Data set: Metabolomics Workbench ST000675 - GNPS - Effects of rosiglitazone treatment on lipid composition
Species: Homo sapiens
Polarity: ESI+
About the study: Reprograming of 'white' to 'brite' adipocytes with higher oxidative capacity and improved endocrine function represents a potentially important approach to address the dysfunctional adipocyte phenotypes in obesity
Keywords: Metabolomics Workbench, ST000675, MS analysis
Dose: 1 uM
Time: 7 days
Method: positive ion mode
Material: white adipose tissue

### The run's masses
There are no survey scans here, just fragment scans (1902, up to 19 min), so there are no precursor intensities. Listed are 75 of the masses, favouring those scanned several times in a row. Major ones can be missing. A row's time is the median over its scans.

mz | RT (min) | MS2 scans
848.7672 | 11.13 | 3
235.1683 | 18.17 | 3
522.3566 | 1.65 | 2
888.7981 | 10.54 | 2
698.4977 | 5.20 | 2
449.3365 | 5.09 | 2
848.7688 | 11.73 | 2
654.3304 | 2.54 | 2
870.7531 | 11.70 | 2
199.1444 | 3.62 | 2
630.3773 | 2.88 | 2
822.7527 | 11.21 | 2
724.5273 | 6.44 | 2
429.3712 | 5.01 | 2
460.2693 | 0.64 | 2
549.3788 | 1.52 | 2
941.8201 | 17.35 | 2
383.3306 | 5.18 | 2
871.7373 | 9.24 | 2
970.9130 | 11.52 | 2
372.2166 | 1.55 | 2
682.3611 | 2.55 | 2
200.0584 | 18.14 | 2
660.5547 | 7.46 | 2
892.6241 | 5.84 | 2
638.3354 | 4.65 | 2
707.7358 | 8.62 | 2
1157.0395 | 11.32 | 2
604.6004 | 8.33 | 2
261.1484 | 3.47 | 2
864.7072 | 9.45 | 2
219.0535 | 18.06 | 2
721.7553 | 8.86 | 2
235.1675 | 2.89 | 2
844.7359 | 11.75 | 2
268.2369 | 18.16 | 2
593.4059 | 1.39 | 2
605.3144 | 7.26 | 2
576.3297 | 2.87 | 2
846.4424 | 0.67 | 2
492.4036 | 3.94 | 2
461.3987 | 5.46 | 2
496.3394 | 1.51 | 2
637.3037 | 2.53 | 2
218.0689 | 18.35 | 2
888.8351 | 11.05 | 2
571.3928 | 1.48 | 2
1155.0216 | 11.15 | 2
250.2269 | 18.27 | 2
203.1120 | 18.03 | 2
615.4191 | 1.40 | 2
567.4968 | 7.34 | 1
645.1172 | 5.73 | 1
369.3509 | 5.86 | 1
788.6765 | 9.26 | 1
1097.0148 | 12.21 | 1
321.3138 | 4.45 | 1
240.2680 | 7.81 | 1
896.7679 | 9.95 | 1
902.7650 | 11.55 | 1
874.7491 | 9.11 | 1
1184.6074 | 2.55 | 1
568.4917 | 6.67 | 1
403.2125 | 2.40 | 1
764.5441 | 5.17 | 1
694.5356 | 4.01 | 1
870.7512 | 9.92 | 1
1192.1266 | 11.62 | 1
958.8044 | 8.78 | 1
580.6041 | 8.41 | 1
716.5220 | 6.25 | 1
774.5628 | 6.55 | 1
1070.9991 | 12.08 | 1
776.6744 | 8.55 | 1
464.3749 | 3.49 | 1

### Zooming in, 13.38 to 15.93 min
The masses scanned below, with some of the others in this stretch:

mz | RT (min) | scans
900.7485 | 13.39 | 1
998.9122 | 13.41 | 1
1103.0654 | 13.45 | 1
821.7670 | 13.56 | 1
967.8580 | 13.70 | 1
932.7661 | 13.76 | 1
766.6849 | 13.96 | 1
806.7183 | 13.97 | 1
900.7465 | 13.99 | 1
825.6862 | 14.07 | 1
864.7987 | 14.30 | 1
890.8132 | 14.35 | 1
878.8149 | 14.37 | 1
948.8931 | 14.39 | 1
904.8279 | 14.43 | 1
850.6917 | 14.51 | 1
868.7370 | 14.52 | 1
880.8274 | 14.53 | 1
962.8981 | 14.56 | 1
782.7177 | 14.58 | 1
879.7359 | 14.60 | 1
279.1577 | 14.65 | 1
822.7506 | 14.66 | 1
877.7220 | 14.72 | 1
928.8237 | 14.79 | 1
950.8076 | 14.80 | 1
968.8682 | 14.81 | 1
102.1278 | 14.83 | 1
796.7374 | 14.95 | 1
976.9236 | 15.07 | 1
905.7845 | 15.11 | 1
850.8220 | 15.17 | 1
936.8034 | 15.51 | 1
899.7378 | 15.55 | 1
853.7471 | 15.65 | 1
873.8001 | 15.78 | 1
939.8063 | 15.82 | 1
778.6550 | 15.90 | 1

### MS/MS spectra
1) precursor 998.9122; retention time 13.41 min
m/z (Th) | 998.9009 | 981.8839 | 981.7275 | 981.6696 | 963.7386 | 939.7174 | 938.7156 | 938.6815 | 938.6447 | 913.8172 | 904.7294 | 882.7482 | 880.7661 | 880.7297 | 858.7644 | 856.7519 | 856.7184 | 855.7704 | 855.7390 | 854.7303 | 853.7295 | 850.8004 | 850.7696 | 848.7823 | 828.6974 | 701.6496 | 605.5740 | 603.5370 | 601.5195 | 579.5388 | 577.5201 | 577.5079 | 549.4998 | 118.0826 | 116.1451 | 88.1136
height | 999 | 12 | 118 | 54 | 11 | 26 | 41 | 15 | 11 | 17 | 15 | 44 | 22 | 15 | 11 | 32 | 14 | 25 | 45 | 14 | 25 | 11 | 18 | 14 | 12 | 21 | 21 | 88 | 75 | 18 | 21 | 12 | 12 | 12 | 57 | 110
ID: Best ion formula, uncertain: C64H120NO6+.

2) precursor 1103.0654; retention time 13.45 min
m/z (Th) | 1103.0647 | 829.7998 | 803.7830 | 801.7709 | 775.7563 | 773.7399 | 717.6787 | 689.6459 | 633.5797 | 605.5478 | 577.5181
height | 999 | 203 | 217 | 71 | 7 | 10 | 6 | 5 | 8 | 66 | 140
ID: Best ion formula, uncertain: C71H140NO6+.
Peak formulas, by exact mass: 1103.0647 = C71H140NO6+ (precursor); 829.7998 = C55H105O4+; 803.7830 = C53H103O4+; 801.7709 = C53H101O4+; 773.7399 = C51H97O4+

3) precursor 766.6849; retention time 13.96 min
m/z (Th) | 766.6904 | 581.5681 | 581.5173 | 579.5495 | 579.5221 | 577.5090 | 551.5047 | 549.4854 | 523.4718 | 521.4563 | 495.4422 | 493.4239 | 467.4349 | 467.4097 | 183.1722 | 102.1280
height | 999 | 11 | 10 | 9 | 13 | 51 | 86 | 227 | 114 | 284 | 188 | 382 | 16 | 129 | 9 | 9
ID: Likely formula C47H88O6 ([M+NH4]+, ion C47H92NO6+). Estimated probability 0.98. Likely class: Glycerolipids.
Peak formulas, by exact mass: 766.6904 = C47H92NO6+ (precursor); 577.5090 = C36H67NO4+•; 551.5047 = C35H67O4+; 549.4854 = C35H65O4+; 523.4718 = C33H63O4+; 521.4563 = C33H61O4+; 495.4422 = C31H59O4+; 493.4239 = C31H57O4+; 467.4097 = C29H55O4+

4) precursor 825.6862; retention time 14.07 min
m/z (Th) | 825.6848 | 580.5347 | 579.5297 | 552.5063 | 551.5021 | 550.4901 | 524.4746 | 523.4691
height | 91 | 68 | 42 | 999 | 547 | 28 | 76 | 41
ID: Composition C51H94NaO6+; not identified further. Another ion of the same compound would help confirm this.

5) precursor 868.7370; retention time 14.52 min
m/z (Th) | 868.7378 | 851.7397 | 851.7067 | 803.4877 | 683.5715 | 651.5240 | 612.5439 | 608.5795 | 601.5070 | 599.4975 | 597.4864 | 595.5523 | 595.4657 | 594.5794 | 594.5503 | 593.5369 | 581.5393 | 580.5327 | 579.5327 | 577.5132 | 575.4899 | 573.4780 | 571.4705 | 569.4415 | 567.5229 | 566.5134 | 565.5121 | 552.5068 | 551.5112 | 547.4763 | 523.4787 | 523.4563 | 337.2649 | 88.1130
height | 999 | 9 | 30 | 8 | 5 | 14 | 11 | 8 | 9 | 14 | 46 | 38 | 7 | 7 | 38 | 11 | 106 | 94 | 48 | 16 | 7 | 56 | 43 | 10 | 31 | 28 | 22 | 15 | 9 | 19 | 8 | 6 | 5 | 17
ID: Composition C55H98NO6+; not identified further. Estimated probability 0.92. Likely class: Glycerolipids.
Peak formulas, by exact mass: 868.7378 = C55H98NO6+ (precursor); 651.5240 = C42H69NO4+•; 608.5795 = C42H74NO+; 597.4864 = C39H65O4+; 594.5794 = C38H76NO3+; 594.5503 = C37H72NO4+; 580.5327 = C36H70NO4+; 579.5327 = C37H71O4+; 573.4780 = C36H63NO4+•; 571.4705 = C37H63O4+; 566.5134 = C35H68NO4+

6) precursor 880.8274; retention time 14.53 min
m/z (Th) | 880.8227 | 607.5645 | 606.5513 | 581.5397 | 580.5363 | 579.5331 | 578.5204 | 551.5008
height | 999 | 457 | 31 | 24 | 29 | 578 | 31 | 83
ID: Level 3: TG 52:0 | C55H106O6 | [M+NH4]+.
Peak formulas, by exact mass: 607.5645 = C39H75O4+; 579.5331 = C37H71O4+; 551.5008 = C35H67O4+

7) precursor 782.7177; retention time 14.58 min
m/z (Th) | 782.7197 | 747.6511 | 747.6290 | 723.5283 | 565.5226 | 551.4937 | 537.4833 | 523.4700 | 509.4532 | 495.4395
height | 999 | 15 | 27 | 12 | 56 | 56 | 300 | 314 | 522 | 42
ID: [M+NH4]+ of TG 45:0, C48H92O6 (rule-based lipid annotation).
Peak formulas, by exact mass: 782.7197 = C48H96NO6+ (precursor); 565.5226 = C36H69O4+; 523.4700 = C33H63O4+; 495.4395 = C31H59O4+

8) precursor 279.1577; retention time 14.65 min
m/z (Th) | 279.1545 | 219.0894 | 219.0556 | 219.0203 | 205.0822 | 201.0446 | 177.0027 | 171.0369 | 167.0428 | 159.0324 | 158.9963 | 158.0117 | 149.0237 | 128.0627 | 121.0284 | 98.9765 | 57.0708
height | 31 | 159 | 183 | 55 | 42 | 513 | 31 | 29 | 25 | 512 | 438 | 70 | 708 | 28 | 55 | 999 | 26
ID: Likely calcium adduct ion: CaC10H27N2O4+. Estimated probability 0.73.

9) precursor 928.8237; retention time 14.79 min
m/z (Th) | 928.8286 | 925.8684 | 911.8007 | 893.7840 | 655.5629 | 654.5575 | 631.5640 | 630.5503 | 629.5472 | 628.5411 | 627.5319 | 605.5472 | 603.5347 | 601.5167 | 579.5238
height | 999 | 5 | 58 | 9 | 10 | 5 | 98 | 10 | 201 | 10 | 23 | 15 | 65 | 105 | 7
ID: Composition C59H110NO6+; not identified further. Estimated probability 1.00. Likely class: Glycerolipids.
Peak formulas, by exact mass: 928.8286 = C59H110NO6+ (precursor); 655.5629 = C43H75O4+; 631.5640 = C41H75O4+; 627.5319 = C41H71O4+; 603.5347 = C39H71O4+; 601.5167 = C39H69O4+

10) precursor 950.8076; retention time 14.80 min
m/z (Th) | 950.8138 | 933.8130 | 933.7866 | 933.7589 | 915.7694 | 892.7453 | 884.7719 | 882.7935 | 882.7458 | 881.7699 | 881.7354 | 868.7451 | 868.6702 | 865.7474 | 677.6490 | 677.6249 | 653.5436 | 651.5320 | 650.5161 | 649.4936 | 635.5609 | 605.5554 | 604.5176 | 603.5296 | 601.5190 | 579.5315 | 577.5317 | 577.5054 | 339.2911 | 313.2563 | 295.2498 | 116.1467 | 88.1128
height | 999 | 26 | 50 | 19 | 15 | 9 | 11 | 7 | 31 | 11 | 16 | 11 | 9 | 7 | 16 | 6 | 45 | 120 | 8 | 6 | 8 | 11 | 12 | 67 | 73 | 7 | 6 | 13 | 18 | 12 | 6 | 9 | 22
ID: Composition C59H109NNaO6+; not identified further. Another ion of the same compound would help confirm this. Estimated probability 0.94.
Peak formulas, by exact mass: 950.8138 = C59H109NNaO6+ (precursor); 933.8130 = C59H108NNaO5+•; 933.7866 = C59H106NaO6+; 651.5320 = C41H72NaO4+; 650.5161 = C40H69NNaO4+; 605.5554 = C39H73O4+; 603.5296 = C37H72NaO4+; 579.5315 = C35H72NaO4+; 339.2911 = C21H39O3+; 88.1128 = C5H14N+

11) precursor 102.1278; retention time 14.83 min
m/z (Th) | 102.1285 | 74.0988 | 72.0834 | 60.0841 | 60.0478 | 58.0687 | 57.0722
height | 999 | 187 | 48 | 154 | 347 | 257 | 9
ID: Best ion formula, uncertain: C6H16N+. Possibly formed in the source.

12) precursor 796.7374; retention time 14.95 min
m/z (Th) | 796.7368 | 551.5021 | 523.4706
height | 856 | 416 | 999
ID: Likely formula C49H94O6 ([M+NH4]+, ion C49H98NO6+). Estimated probability 0.97. Likely class: Glycerolipids.
Peak formulas, by exact mass: 796.7368 = C49H98NO6+ (precursor); 551.5021 = C35H67O4+; 523.4706 = C33H63O4+

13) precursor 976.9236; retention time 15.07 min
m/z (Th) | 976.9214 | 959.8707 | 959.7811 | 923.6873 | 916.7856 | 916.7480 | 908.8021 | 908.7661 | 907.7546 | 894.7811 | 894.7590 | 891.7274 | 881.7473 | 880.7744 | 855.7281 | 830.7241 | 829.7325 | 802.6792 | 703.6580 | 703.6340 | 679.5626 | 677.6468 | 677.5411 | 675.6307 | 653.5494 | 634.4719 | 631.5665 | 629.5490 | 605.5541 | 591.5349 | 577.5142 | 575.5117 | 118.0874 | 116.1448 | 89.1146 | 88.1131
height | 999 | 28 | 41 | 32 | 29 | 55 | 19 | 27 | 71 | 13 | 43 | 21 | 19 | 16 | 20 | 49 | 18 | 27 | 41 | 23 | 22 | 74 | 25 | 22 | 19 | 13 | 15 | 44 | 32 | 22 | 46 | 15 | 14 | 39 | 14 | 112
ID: Best ion formula, uncertain: C62H122NO6+.

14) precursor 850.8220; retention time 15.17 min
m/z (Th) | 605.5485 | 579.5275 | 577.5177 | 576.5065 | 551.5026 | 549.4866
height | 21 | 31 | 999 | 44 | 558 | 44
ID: Best ion formula, uncertain: C54H108NO5+.

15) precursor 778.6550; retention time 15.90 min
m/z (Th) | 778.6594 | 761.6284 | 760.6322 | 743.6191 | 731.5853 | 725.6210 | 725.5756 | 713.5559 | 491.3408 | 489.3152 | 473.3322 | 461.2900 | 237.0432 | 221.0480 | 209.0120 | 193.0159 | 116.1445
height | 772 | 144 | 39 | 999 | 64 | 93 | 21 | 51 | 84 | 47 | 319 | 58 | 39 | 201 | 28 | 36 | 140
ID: Precursor loses NH3 to 761.6284, H2O + NH3 to 743.6191. By mass alone: 116.1445 C7H18N+.

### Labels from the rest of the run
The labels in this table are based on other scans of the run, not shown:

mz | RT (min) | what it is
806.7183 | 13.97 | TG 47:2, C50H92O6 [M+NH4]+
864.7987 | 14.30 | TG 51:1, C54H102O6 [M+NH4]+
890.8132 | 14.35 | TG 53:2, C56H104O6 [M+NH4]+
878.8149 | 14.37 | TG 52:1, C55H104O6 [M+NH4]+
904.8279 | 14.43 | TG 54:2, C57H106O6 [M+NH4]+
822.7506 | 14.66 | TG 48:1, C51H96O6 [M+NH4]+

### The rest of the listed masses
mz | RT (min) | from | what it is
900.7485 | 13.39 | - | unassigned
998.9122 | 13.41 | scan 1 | tentatively C64H120NO6+
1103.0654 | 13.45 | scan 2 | tentatively C71H140NO6+
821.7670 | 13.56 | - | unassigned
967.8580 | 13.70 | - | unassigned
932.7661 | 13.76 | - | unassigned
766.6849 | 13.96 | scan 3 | probably C47H88O6 [M+NH4]+
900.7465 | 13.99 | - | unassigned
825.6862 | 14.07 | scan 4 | probably C51H94NaO6+
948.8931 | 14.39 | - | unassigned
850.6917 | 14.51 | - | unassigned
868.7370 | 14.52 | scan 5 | C55H98NO6+
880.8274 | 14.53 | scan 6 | TG 52:0, C55H106O6 [M+NH4]+
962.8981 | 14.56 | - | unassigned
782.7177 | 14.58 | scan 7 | TG 45:0, C48H92O6 [M+NH4]+
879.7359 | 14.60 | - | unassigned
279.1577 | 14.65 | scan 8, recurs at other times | probably a calcium adduct ion (perhaps background, or a peak's tail)
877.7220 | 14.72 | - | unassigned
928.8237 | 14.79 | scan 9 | C59H110NO6+
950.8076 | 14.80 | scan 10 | probably C59H109NNaO6+
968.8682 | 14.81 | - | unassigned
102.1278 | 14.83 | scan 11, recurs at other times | tentatively C6H16N+ (perhaps background, or a peak's tail)
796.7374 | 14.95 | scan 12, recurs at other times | probably C49H94O6 [M+NH4]+ (perhaps background, or a peak's tail)
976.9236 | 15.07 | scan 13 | tentatively C62H122NO6+
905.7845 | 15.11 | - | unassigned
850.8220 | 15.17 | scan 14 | tentatively C54H108NO5+
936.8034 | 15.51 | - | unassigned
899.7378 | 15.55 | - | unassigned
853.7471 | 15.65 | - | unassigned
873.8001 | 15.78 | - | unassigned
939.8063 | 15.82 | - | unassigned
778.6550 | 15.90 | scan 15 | unassigned